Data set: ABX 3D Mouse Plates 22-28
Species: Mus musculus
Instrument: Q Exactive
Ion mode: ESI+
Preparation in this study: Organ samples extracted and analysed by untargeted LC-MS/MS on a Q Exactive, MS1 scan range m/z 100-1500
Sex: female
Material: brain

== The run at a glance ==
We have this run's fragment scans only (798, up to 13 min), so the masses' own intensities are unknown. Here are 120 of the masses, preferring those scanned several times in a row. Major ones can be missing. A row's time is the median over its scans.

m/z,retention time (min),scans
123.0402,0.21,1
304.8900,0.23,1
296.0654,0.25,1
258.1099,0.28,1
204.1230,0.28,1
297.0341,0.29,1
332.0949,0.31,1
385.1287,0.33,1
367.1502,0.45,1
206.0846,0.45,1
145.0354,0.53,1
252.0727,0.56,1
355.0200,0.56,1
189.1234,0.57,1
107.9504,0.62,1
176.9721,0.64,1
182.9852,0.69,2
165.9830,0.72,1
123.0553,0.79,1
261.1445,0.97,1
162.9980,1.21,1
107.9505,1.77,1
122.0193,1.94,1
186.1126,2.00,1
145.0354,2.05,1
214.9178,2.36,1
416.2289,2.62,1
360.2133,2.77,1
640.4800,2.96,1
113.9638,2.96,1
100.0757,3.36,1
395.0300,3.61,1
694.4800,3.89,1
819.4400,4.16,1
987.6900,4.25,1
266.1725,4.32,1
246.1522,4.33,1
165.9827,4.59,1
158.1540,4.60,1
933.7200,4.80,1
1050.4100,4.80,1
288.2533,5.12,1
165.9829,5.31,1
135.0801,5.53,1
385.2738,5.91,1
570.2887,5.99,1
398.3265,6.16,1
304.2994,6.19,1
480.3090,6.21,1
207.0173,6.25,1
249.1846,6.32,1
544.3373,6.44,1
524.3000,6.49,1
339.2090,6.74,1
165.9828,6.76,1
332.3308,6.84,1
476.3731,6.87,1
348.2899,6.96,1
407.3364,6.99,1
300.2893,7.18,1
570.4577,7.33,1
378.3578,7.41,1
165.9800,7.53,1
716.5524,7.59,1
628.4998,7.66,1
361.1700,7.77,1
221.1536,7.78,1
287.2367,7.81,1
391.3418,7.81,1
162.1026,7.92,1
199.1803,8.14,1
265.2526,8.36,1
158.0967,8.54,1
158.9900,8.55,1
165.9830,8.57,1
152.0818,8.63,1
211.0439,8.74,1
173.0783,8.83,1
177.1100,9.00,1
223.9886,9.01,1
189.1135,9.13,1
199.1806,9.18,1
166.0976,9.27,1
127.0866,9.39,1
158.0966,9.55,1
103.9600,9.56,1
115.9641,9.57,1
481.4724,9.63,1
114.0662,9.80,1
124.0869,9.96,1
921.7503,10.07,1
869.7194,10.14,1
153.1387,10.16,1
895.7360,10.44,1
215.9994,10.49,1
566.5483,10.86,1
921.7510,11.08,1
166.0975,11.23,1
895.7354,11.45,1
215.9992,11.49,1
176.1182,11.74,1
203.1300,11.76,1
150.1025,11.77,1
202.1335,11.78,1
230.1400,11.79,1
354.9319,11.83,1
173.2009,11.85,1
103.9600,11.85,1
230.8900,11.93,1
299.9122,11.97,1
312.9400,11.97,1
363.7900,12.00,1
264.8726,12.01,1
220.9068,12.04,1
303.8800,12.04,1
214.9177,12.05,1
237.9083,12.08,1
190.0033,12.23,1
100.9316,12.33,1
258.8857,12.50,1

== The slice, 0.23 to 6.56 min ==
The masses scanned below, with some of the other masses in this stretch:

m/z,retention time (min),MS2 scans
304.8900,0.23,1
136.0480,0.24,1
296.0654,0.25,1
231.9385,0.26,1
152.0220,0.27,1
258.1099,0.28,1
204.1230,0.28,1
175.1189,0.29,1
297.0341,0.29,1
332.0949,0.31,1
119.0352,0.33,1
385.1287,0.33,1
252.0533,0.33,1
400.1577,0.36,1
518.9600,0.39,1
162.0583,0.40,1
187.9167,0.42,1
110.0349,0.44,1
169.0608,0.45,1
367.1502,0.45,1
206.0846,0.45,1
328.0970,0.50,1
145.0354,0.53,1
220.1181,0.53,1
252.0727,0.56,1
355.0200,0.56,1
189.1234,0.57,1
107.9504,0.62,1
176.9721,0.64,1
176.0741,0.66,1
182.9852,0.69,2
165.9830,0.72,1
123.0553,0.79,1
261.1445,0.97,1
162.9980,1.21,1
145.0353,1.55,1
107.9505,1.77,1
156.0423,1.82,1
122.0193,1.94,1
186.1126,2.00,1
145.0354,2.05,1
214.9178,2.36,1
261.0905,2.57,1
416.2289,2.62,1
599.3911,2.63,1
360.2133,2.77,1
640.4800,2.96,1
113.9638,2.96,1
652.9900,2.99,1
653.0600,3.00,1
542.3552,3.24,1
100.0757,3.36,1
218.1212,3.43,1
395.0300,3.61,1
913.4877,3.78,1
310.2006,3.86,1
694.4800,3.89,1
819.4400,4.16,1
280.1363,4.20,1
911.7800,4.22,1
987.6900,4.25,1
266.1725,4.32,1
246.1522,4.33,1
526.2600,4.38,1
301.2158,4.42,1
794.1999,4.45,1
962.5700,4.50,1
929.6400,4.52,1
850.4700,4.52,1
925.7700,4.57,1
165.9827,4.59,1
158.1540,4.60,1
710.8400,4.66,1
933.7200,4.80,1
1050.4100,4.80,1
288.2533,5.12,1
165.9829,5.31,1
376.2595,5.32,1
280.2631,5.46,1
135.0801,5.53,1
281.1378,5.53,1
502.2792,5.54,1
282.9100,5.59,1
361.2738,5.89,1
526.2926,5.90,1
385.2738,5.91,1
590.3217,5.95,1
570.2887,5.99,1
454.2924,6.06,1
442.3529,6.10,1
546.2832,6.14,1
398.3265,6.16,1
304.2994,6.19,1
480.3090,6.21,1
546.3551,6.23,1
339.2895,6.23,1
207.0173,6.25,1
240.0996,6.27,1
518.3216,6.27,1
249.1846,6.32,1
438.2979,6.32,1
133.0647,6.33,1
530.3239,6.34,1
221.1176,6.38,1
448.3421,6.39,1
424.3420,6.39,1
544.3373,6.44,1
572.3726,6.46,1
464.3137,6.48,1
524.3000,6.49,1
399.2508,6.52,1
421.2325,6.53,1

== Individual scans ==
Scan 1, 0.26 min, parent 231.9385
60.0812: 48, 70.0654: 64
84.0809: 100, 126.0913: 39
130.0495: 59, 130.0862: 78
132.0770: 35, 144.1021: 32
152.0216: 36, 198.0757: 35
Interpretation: Unassigned.

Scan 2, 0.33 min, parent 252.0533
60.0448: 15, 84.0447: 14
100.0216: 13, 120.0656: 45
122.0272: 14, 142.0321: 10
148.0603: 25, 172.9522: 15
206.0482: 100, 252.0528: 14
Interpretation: The ion is C8H14NO6S+. Confidence 0.99.
Annotated peaks: 252.0528 precursor; 206.0482 C7H12NO4S+; 148.0603 C5H10NO4+; 142.0321 C6H8NOS+; 122.0272 C3H8NO2S+; 120.0656 C4H10NO3+; 100.0216 C4H6NS+; 84.0447 C4H6NO+; 60.0448 C2H6NO+

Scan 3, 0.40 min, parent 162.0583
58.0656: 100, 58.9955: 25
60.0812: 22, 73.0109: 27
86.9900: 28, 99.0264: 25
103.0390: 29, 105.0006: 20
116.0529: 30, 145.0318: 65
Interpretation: C6H12NO2S+; most likely C6H11NO2S as [M+H]+. No structure assigned. Confidence 0.87. Likely class: Carboxylic acids and derivatives.
Chance of each structure for C6H11NO2S [M+H]+: CC1(C)NC(C(=O)O)CS1 13%; 2-ethyl-1,3-thiazolidine-4-carboxylic acid, CCC1NC(C(=O)O)CS1 12%; something else 75%
Annotated peaks: 145.0318 C6H9O2S+; 116.0529 C5H10NS+; 105.0006 C3H5O2S+; 99.0264 C5H7S+; 86.9900 C3H3OS+; 73.0109 C3H5S+; 60.0812 C3H10N+; 58.9955 C2H3S+; 58.0656 C3H8N+

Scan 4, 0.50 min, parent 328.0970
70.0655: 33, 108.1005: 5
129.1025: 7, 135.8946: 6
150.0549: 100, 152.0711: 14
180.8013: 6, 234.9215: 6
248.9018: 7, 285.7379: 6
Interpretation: Ranked ion formulas (unconfirmed): C21H14NO3+ 0.66. Small ions: 152.0711 C8H10NO2+, 70.0655 C4H8N+. Often a marker: 70.0655 (proline immonium); isomers are possible.

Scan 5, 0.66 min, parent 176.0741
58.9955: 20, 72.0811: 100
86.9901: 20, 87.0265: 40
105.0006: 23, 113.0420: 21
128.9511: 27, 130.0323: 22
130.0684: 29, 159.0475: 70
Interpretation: C7H14NO2S+; most likely C7H13NO2S as [M+H]+. No structure assigned. Confidence 0.96. Likely class: Carboxylic acids and derivatives.
Chance of each structure for C7H13NO2S [M+H]+: 2-propyl-1,3-thiazolidine-4-carboxylic acid, CCCC1NC(C(=O)O)CS1 42%; 2-propan-2-yl-1,3-thiazolidine-4-carboxylic acid, CC(C)C1NC(C(=O)O)CS1 15%; something else 43%
Annotated peaks: 159.0475 C7H11O2S+; 130.0684 C6H12NS+; 130.0323 C5H8NOS+; 113.0420 C6H9S+; 105.0006 C3H5O2S+; 87.0265 C4H7S+; 86.9901 C3H3OS+; 72.0811 C4H10N+; 58.9955 C2H3S+

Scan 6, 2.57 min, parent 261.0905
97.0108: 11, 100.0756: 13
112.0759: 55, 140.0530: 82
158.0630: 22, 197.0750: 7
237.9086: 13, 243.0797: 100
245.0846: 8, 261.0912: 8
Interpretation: Level 4: C10H16N2O4S | [M+H]+.
Annotated peaks: 261.0912 precursor; 243.0797 C10H15N2O3S+; 197.0750 C9H13N2OS+; 158.0630 C7H12NOS+; 140.0530 C7H10NS+; 112.0759 C6H10NO+; 100.0756 C5H10NO+; 97.0108 C5H5S+

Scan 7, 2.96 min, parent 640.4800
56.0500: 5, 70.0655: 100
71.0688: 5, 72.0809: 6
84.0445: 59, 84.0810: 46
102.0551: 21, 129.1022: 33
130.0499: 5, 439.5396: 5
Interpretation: Ranked ion formulas (unconfirmed): C37H62N5O4+ 0.17. Small ions: 130.0499 C5H8NO3+, 129.1022 C6H13N2O+, 102.0551 C4H8NO2+, 84.0810 C5H10N+, 84.0445 C4H6NO+, 72.0809 C4H10N+, 70.0655 C4H8N+, 56.0500 C3H6N+. Often a marker: 84.0810 (lysine or pipecolate immonium), 84.0445 (glutamate or glutamine fragment), 70.0655 (proline immonium); isomers are possible.

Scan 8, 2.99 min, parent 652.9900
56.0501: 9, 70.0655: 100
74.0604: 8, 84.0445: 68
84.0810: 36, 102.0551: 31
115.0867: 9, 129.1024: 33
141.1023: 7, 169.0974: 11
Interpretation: Small ions: 169.0974 C8H13N2O2+, 141.1023 C7H13N2O+, 129.1024 C6H13N2O+, 115.0867 C5H11N2O+, 102.0551 C4H8NO2+, 84.0810 C5H10N+, 84.0445 C4H6NO+, 74.0604 C3H8NO+, 70.0655 C4H8N+, 56.0501 C3H6N+. Often a marker: 84.0810 (lysine or pipecolate immonium), 84.0445 (glutamate or glutamine fragment), 70.0655 (proline immonium); isomers are possible.

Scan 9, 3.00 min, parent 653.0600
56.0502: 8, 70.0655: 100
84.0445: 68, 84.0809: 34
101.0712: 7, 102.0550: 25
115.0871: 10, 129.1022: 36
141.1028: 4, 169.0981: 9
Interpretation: Small ions: 129.1022 C6H13N2O+, 115.0871 C5H11N2O+, 102.0550 C4H8NO2+, 101.0712 C4H9N2O+, 84.0809 C5H10N+, 84.0445 C4H6NO+, 70.0655 C4H8N+. Often a marker: 84.0809 (lysine or pipecolate immonium), 84.0445 (glutamate or glutamine fragment), 70.0655 (proline immonium); isomers are possible.

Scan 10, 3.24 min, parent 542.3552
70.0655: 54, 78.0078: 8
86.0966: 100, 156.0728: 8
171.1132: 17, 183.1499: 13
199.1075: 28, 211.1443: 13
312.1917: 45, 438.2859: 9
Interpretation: C26H48N5O7+; most likely C26H47N5O7 as [M+H]+. No structure assigned. Confidence 0.97. Likely class: Polypeptides.
Annotated peaks: 312.1917 C15H26N3O4+; 211.1443 C11H19N2O2+; 199.1075 C9H15N2O3+; 183.1499 C10H19N2O+; 171.1132 C8H15N2O2+; 86.0966 C5H12N+; 78.0078 C3N3+; 70.0655 C4H8N+

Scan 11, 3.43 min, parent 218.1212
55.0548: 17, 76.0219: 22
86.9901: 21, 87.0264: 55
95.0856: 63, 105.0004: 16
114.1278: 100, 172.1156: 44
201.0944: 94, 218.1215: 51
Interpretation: C10H20NO2S+; most likely C10H19NO2S as [M+H]+. No structure assigned. Confidence 1.00. Likely class: Carboxylic acids and derivatives.
Chance of each structure for C10H19NO2S [M+H]+: 2-hexyl-1,3-thiazolidine-4-carboxylic acid, CCCCCCC1NC(C(=O)O)CS1 38%; something else 62%
Annotated peaks: 218.1215 precursor; 201.0944 C10H17O2S+; 172.1156 C9H18NS+; 114.1278 C7H16N+; 105.0004 C3H5O2S+; 95.0856 C7H11+; 87.0264 C4H7S+; 86.9901 C3H3OS+; 76.0219 C2H6NS+; 55.0548 C4H7+

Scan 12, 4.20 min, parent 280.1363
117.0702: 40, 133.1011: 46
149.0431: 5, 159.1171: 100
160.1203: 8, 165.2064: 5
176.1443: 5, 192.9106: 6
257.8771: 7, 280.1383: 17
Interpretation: Best ion formula, uncertain: C15H22NO2S+. Confidence 0.67.
Annotated peaks: 280.1383 precursor; 176.1443 C12H18N+; 159.1171 C12H15+; 133.1011 C10H13+; 117.0702 C9H9+

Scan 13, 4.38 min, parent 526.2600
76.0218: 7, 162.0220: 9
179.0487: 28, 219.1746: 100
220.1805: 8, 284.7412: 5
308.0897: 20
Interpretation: C25H40N3O7S+; most likely C25H39N3O7S as [M+H]+. No structure assigned. Confidence 0.95. Likely class: Carboxylic acids and derivatives.
Annotated peaks: 308.0897 C15H16O7+•; 219.1746 C15H23O+; 162.0220 C5H8NO3S+; 76.0218 C2H6NS+

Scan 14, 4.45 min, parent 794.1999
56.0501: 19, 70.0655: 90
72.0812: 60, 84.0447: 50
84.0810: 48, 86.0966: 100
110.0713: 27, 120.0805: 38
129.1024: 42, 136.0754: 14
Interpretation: Small ions: 129.1024 C6H13N2O+, 120.0805 C8H10N+, 110.0713 C5H8N3+, 86.0966 C5H12N+, 84.0810 C5H10N+, 84.0447 C4H6NO+, 72.0812 C4H10N+, 70.0655 C4H8N+, 56.0501 C3H6N+. Often a marker: 120.0805 (phenylalanine immonium), 110.0713 (histidine immonium), 86.0966 (leucine or isoleucine immonium); isomers are possible.

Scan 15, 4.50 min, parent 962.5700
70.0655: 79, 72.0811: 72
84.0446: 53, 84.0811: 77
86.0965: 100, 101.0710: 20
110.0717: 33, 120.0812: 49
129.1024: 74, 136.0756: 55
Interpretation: Small ions: 136.0756 C8H10NO+, 129.1024 C6H13N2O+, 120.0812 C8H10N+, 110.0717 C5H8N3+, 101.0710 C4H9N2O+, 86.0965 C5H12N+, 84.0811 C5H10N+, 84.0446 C4H6NO+, 72.0811 C4H10N+, 70.0655 C4H8N+. Often a marker: 136.0756 (tyrosine immonium), 120.0812 (phenylalanine immonium), 110.0717 (histidine immonium); isomers are possible.

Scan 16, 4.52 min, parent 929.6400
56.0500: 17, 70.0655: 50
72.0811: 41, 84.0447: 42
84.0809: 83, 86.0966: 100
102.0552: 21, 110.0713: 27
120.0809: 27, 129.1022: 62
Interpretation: Small ions: 129.1022 C6H13N2O+, 120.0809 C8H10N+, 110.0713 C5H8N3+, 102.0552 C4H8NO2+, 86.0966 C5H12N+, 84.0809 C5H10N+, 84.0447 C4H6NO+, 72.0811 C4H10N+, 70.0655 C4H8N+, 56.0500 C3H6N+. Often a marker: 120.0809 (phenylalanine immonium), 110.0713 (histidine immonium), 86.0966 (leucine or isoleucine immonium); isomers are possible.

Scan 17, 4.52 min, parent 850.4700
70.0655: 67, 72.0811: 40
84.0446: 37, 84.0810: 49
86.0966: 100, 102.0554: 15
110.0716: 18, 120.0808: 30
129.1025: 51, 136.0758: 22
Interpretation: Small ions: 136.0758 C8H10NO+, 129.1025 C6H13N2O+, 120.0808 C8H10N+, 110.0716 C5H8N3+, 102.0554 C4H8NO2+, 86.0966 C5H12N+, 84.0810 C5H10N+, 84.0446 C4H6NO+, 72.0811 C4H10N+, 70.0655 C4H8N+. Often a marker: 136.0758 (tyrosine immonium), 120.0808 (phenylalanine immonium), 110.0716 (histidine immonium); isomers are possible.

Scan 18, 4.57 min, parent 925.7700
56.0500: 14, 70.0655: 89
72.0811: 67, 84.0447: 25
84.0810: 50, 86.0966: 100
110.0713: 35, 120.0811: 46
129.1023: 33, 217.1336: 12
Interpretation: Small ions: 129.1023 C6H13N2O+, 120.0811 C8H10N+, 110.0713 C5H8N3+, 86.0966 C5H12N+, 84.0810 C5H10N+, 84.0447 C4H6NO+, 72.0811 C4H10N+, 70.0655 C4H8N+, 56.0500 C3H6N+. Often a marker: 120.0811 (phenylalanine immonium), 110.0713 (histidine immonium), 86.0966 (leucine or isoleucine immonium); isomers are possible.

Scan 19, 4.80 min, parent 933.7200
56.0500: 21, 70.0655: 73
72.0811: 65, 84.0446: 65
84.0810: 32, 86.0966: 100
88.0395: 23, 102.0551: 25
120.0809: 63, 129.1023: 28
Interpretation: Small ions: 129.1023 C6H13N2O+, 120.0809 C8H10N+, 102.0551 C4H8NO2+, 88.0395 C3H6NO2+, 86.0966 C5H12N+, 84.0810 C5H10N+, 84.0446 C4H6NO+, 72.0811 C4H10N+, 70.0655 C4H8N+, 56.0500 C3H6N+. Often a marker: 120.0809 (phenylalanine immonium), 86.0966 (leucine or isoleucine immonium), 84.0810 (lysine or pipecolate immonium); isomers are possible.

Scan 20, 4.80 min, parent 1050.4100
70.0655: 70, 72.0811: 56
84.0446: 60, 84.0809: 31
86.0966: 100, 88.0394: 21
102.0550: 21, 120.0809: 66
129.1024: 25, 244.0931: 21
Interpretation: Small ions: 129.1024 C6H13N2O+, 120.0809 C8H10N+, 102.0550 C4H8NO2+, 88.0394 C3H6NO2+, 86.0966 C5H12N+, 84.0809 C5H10N+, 84.0446 C4H6NO+, 72.0811 C4H10N+, 70.0655 C4H8N+. Often a marker: 120.0809 (phenylalanine immonium), 86.0966 (leucine or isoleucine immonium), 84.0809 (lysine or pipecolate immonium); isomers are possible.

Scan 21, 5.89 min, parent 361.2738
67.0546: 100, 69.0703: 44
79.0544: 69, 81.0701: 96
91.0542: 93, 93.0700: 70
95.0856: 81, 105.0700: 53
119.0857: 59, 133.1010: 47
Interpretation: The ion is C23H37O3+. Confidence 1.00.
Annotated peaks: 133.1010 C10H13+; 119.0857 C9H11+; 105.0700 C8H9+; 95.0856 C7H11+; 93.0700 C7H9+; 91.0542 C7H7+; 81.0701 C6H9+; 79.0544 C6H7+; 69.0703 C5H9+; 67.0546 C5H7+

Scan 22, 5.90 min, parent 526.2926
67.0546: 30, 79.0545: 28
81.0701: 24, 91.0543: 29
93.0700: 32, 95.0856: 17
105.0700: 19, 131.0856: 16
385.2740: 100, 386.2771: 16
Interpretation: [M+H]+ of LPE 22:6, C27H44NO7P (rule-based lipid annotation).
Annotated peaks: 385.2740 C25H37O3+; 131.0856 C10H11+; 105.0700 C8H9+; 95.0856 C7H11+; 93.0700 C7H9+; 91.0543 C7H7+; 81.0701 C6H9+; 79.0545 C6H7+; 67.0546 C5H7+

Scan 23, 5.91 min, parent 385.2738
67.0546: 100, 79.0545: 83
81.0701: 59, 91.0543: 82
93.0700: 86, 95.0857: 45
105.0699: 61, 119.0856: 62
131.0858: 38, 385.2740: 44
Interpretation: The ion is C25H37O3+. Confidence 0.99.
Annotated peaks: 385.2740 precursor; 131.0858 C10H11+; 119.0856 C9H11+; 105.0699 C8H9+; 95.0857 C7H11+; 93.0700 C7H9+; 91.0543 C7H7+; 81.0701 C6H9+; 79.0545 C6H7+; 67.0546 C5H7+

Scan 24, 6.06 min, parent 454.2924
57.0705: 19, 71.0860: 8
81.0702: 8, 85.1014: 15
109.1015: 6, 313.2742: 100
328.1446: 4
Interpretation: Level 3: LPE 16:0 | C21H44NO7P | [M+H]+.
Annotated peaks: 313.2742 C19H37O3+; 109.1015 C8H13+; 85.1014 C6H13+; 81.0702 C6H9+; 71.0860 C5H11+; 57.0705 C4H9+

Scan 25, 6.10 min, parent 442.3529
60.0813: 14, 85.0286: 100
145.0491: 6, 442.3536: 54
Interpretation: Level 3: CAR 18:1;O | C25H47NO5 | [M+H]+.
Annotated peaks: 442.3536 precursor; 145.0491 C6H9O4+; 85.0286 C4H5O2+; 60.0813 C3H10N+

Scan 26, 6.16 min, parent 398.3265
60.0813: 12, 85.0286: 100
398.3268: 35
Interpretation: The ion is C23H44NO4+. Confidence 1.00. Likely class: Fatty Acyls.
Annotated peaks: 398.3268 precursor; 85.0286 C4H5O2+; 60.0813 C3H10N+

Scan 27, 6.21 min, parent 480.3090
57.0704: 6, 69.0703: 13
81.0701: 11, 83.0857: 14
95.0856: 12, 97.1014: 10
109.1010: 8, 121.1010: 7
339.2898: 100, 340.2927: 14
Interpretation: LPE 18:1, C23H46NO7P, [M+H]+; lysophosphatidylethanolamine by its class-specific fragments. The chain is known only by its carbons and double bonds.
Annotated peaks: 339.2898 C21H39O3+; 121.1010 C9H13+; 109.1010 C8H13+; 97.1014 C7H13+; 95.0856 C7H11+; 83.0857 C6H11+; 81.0701 C6H9+; 69.0703 C5H9+; 57.0704 C4H9+

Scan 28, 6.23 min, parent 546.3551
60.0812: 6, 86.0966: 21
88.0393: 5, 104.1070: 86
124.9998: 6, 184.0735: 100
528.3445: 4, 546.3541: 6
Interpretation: Fragments are those of a lysophosphatidylcholine. Mass fits LPC 20:3, C28H52NO7P, as [M+H]+.
Annotated peaks: 546.3541 precursor; 528.3445 C28H51NO6P+; 184.0735 C5H15NO4P+; 124.9998 C2H6O4P+; 104.1070 C5H14NO+; 88.0393 C3H6NO2+; 86.0966 C5H12N+; 60.0812 C3H10N+

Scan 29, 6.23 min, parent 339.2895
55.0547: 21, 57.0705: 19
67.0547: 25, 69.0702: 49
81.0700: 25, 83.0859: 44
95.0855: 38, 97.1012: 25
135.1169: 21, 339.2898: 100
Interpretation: The ion is C21H39O3+. Confidence 1.00. Likely class: Glycerolipids.
Annotated peaks: 339.2898 precursor; 135.1169 C10H15+; 97.1012 C7H13+; 95.0855 C7H11+; 83.0859 C6H11+; 81.0700 C6H9+; 69.0702 C5H9+; 67.0547 C5H7+; 57.0705 C4H9+; 55.0547 C4H7+

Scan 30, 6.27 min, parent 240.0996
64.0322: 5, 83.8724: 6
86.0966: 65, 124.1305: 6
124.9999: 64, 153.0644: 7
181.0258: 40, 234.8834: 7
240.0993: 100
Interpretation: The ion is C8H19NO5P+. Confidence 1.00. Likely class: Organic phosphoric acids and derivatives. Possibly formed in the source.
Annotated peaks: 240.0993 precursor; 181.0258 C5H10O5P+; 124.9999 C2H6O4P+; 86.0966 C5H12N+

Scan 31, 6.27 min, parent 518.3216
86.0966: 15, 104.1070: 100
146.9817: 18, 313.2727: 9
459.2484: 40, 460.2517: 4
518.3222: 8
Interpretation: [M+Na]+ of LPC 16:0, C24H50NO7P; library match, given at the level the spectrum supports. Class: lysophosphatidylcholine.
Annotated peaks: 518.3222 precursor; 459.2484 C21H41NaO7P+; 146.9817 C2H5NaO4P+; 104.1070 C5H14NO+; 86.0966 C5H12N+

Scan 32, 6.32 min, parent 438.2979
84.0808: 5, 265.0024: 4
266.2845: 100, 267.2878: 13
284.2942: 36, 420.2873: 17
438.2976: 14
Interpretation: Lipid LPE O-16:1 (C21H44NO6P, [M+H]+); chains and positions are not fixed. Confidence 0.90.
Annotated peaks: 438.2976 precursor; 420.2873 C21H43NO5P+; 284.2942 C18H38NO+; 266.2845 C18H36N+; 84.0808 C5H10N+

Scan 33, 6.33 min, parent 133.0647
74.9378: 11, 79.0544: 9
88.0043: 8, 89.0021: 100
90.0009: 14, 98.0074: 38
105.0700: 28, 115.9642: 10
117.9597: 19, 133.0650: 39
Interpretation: The ion is C9H9O+. Confidence 1.00. Likely class: Benzene and substituted derivatives. Possibly formed in the source.
Annotated peaks: 133.0650 precursor; 105.0700 C8H9+; 79.0544 C6H7+

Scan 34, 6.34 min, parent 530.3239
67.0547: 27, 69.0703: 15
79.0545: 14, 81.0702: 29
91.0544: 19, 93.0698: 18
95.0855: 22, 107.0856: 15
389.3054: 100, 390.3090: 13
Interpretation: LPE 22:4, C27H48NO7P, [M+H]+; lysophosphatidylethanolamine by its class-specific fragments. The chain is known only by its carbons and double bonds.
Annotated peaks: 389.3054 C25H41O3+; 107.0856 C8H11+; 95.0855 C7H11+; 93.0698 C7H9+; 91.0544 C7H7+; 81.0702 C6H9+; 79.0545 C6H7+; 69.0703 C5H9+; 67.0547 C5H7+

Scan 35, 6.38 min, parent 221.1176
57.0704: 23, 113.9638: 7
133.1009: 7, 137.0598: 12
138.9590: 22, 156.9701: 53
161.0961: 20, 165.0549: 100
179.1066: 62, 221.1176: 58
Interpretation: The ion is C13H17O3+. Confidence 0.99.
Chance of each structure for C13H16O3 [M+H]+: 1-(5-Acetyl-2-hydroxyphenyl)-3-methylbutan-1-one, CC(=O)c1ccc(O)c(C(=O)CC(C)C)c1 12%; something else 88%
Annotated peaks: 221.1176 precursor; 179.1066 C11H15O2+; 165.0549 C9H9O3+; 161.0961 C11H13O+; 137.0598 C8H9O2+; 133.1009 C10H13+; 57.0704 C4H9+

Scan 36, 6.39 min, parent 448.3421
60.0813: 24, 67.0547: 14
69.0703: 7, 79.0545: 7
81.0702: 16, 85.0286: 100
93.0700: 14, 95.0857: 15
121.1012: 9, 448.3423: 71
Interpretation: CAR 20:4, C27H45NO4, [M+H]+ (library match). Double-bond position and branching are not determined. Class: acylcarnitine.
Annotated peaks: 448.3423 precursor; 121.1012 C9H13+; 95.0857 C7H11+; 93.0700 C7H9+; 85.0286 C4H5O2+; 81.0702 C6H9+; 79.0545 C6H7+; 69.0703 C5H9+; 67.0547 C5H7+; 60.0813 C3H10N+

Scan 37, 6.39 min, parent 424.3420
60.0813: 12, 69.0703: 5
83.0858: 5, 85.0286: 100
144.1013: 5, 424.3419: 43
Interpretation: The ion is C25H46NO4+. Confidence 1.00. Likely class: Fatty Acyls.
Annotated peaks: 424.3419 precursor; 144.1013 C7H14NO2+; 85.0286 C4H5O2+; 83.0858 C6H11+; 69.0703 C5H9+; 60.0813 C3H10N+

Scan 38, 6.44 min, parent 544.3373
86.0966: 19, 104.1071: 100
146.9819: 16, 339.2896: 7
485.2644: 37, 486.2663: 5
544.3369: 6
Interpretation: C26H52NO7P, seen as [M+Na]+: LPC 18:1. Belongs to lysophosphatidylcholine.
Annotated peaks: 544.3369 precursor; 485.2644 C23H43NaO7P+; 339.2896 C21H39O3+; 146.9819 C2H5NaO4P+; 104.1071 C5H14NO+; 86.0966 C5H12N+

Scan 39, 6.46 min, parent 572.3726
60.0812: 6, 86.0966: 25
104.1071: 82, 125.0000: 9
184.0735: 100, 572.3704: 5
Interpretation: lysophosphatidylcholine; LPC 22:4; C30H54NO7P; [M+H]+.
Annotated peaks: 572.3704 precursor; 184.0735 C5H15NO4P+; 125.0000 C2H6O4P+; 104.1071 C5H14NO+; 86.0966 C5H12N+; 60.0812 C3H10N+

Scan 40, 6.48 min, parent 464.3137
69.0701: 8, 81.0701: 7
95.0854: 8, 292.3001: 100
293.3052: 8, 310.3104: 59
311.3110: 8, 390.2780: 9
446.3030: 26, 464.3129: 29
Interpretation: Level 3: C23H46NO6P | [M+H]+ | LPE O-18:2 or isomer. Belongs to ether lysophosphatidylethanolamine.
Annotated peaks: 464.3129 precursor; 446.3030 C23H45NO5P+; 390.2780 C20H41NO4P+; 310.3104 C20H40NO+; 292.3001 C20H38N+

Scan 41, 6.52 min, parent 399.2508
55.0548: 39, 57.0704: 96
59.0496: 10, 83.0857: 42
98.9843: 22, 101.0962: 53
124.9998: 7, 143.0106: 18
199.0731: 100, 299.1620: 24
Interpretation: Tri(butoxyethyl)phosphate, CCCCOCCOP(=O)(OCCOCCCC)OCCOCCCC; C18H39O7P, [M+H]+. No standard was run. Confidence 0.97. Likely class: Organic phosphoric acids and derivatives.
Chance of each structure for C18H39O7P [M+H]+: Tri(butoxyethyl)phosphate, CCCCOCCOP(=O)(OCCOCCCC)OCCOCCCC 97%; something else 3%
Annotated peaks: 299.1620 C12H28O6P+ (piece *OP(=O)(OCCOCCCC)OCCOCCCC); 199.0731 C6H16O5P+; 143.0106 C2H8O5P+; 124.9998 C2H6O4P+; 101.0962 C6H13O+ (piece *CCOCCCC); 98.9843 H4O4P+; 83.0857 C6H11+; 59.0496 C3H7O+; 57.0704 C4H9+ (piece *CCCC); 55.0548 C4H7+

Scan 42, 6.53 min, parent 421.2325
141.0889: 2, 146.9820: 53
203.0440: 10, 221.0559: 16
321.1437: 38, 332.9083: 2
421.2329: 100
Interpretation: Elutes with scan 41, and the two masses fit one molecule, C18H39O7P, as [M+H]+ there and [M+Na]+ here. The ion is then C18H39NaO7P+.
Chance of each structure for C18H39O7P [M+Na]+: Tri(butoxyethyl)phosphate, CCCCOCCOP(=O)(OCCOCCCC)OCCOCCCC 17%; something else 83%
Annotated peaks: 421.2329 precursor; 321.1437 C12H27NaO6P+; 221.0559 C6H15NaO5P+; 203.0440 C6H13NaO4P+; 146.9820 C2H5NaO4P+; 141.0889 C6H14NaO2+

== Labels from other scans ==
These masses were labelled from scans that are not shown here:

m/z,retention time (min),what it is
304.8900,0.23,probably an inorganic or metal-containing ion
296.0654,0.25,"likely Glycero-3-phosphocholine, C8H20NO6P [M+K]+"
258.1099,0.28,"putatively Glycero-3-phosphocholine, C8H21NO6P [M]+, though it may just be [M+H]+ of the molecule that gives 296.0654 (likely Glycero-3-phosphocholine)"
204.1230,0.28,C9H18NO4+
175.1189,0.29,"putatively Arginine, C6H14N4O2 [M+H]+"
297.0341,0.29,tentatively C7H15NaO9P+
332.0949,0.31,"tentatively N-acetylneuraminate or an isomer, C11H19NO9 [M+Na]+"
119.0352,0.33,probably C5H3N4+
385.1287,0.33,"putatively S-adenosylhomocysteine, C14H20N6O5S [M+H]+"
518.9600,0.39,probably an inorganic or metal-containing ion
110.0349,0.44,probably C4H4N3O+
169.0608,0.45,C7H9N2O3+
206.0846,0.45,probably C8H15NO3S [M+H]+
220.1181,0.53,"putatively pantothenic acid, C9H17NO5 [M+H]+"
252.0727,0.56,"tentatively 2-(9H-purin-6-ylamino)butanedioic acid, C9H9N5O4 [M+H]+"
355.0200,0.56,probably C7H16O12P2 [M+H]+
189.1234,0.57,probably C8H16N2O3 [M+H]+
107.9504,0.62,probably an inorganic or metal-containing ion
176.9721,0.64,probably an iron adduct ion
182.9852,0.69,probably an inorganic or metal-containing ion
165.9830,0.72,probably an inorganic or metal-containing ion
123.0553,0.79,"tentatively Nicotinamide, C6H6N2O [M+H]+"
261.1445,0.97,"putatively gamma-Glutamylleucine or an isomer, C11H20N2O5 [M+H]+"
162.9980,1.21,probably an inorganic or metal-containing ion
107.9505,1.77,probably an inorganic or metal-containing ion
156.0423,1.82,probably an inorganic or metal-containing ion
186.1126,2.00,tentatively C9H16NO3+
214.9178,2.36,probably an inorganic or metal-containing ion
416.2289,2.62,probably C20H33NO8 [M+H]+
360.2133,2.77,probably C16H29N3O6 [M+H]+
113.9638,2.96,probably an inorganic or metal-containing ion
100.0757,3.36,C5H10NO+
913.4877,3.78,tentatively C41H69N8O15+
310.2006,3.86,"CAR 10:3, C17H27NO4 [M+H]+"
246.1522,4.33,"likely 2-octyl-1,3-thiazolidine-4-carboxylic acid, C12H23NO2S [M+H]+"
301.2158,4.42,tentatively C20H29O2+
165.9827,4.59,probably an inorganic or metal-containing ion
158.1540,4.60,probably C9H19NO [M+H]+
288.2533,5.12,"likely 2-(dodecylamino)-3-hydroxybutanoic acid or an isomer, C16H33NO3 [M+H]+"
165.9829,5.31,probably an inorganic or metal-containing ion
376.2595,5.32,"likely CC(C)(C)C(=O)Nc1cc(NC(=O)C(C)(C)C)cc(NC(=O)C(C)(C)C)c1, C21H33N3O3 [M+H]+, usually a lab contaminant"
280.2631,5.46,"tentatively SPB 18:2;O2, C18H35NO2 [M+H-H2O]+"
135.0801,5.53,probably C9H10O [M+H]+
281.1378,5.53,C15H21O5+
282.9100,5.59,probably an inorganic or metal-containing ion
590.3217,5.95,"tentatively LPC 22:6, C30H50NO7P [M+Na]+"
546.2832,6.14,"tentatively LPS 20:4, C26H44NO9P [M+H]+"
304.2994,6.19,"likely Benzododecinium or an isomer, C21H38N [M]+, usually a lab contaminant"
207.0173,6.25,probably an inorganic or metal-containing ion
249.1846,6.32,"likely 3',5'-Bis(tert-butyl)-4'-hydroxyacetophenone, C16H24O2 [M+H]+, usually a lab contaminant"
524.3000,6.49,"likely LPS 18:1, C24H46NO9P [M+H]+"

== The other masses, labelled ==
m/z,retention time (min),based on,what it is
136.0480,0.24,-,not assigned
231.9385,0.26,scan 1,not assigned
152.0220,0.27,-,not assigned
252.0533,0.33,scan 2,C8H14NO6S+
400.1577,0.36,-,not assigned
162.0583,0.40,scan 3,probably C6H11NO2S [M+H]+
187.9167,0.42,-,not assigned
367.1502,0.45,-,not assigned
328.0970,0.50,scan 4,not assigned
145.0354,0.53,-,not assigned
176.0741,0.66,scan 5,probably C7H13NO2S [M+H]+
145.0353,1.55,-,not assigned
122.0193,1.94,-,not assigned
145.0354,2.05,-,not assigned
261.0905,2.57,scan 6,probably C10H16N2O4S [M+H]+
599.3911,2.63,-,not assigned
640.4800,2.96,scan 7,not assigned
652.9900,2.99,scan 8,not assigned
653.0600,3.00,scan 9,not assigned
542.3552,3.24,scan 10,probably C26H47N5O7 [M+H]+
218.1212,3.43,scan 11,probably C10H19NO2S [M+H]+
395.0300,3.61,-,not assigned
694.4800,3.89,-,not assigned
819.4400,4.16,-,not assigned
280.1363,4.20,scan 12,tentatively C15H22NO2S+
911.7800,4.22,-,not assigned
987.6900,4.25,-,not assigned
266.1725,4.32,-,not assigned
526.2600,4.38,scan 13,probably C25H39N3O7S [M+H]+
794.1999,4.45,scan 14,not assigned
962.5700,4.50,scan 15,not assigned
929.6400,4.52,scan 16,not assigned
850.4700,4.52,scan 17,not assigned
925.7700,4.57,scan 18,not assigned
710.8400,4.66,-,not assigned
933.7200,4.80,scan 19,not assigned
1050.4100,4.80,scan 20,not assigned
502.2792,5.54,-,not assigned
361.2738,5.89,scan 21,C23H37O3+
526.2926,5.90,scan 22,"LPE 22:6, C27H44NO7P [M+H]+"
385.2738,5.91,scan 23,C25H37O3+
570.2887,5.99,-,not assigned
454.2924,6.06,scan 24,"LPE 16:0, C21H44NO7P [M+H]+"
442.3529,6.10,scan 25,"CAR 18:1;O, C25H47NO5 [M+H]+"
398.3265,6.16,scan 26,C23H44NO4+
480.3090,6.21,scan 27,"LPE 18:1, C23H46NO7P [M+H]+"
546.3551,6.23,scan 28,"LPC 20:3, C28H52NO7P [M+H]+"
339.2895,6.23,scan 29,C21H39O3+
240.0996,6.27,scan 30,C8H19NO5P+
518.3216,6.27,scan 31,"putatively LPC 16:0, C24H50NO7P [M+Na]+"
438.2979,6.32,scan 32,"LPE O-16:1, C21H44NO6P [M+H]+"
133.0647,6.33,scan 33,C9H9O+
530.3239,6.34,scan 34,"LPE 22:4, C27H48NO7P [M+H]+"
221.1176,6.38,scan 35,C13H17O3+
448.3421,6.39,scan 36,"putatively CAR 20:4, C27H45NO4 [M+H]+"
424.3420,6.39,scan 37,C25H46NO4+
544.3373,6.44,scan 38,"putatively LPC 18:1, C26H52NO7P [M+Na]+"
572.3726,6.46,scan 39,"LPC 22:4, C30H54NO7P [M+H]+"
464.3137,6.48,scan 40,"tentatively LPE O-18:2 or an isomer, C23H46NO6P [M+H]+"
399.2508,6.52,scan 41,"Tri(butoxyethyl)phosphate, C18H39O7P [M+H]+, usually a lab contaminant"
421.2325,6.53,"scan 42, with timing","probably [M+Na]+ of the molecule that gives 399.2508 (Tri(butoxyethyl)phosphate), usually a lab contaminant"

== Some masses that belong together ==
- At 6.52 min, 2 masses probably come from one molecule, Tri(butoxyethyl)phosphate (C18H39O7P), usually a lab contaminant: 399.2508 [M+H]+ and 421.2325 [M+Na]+.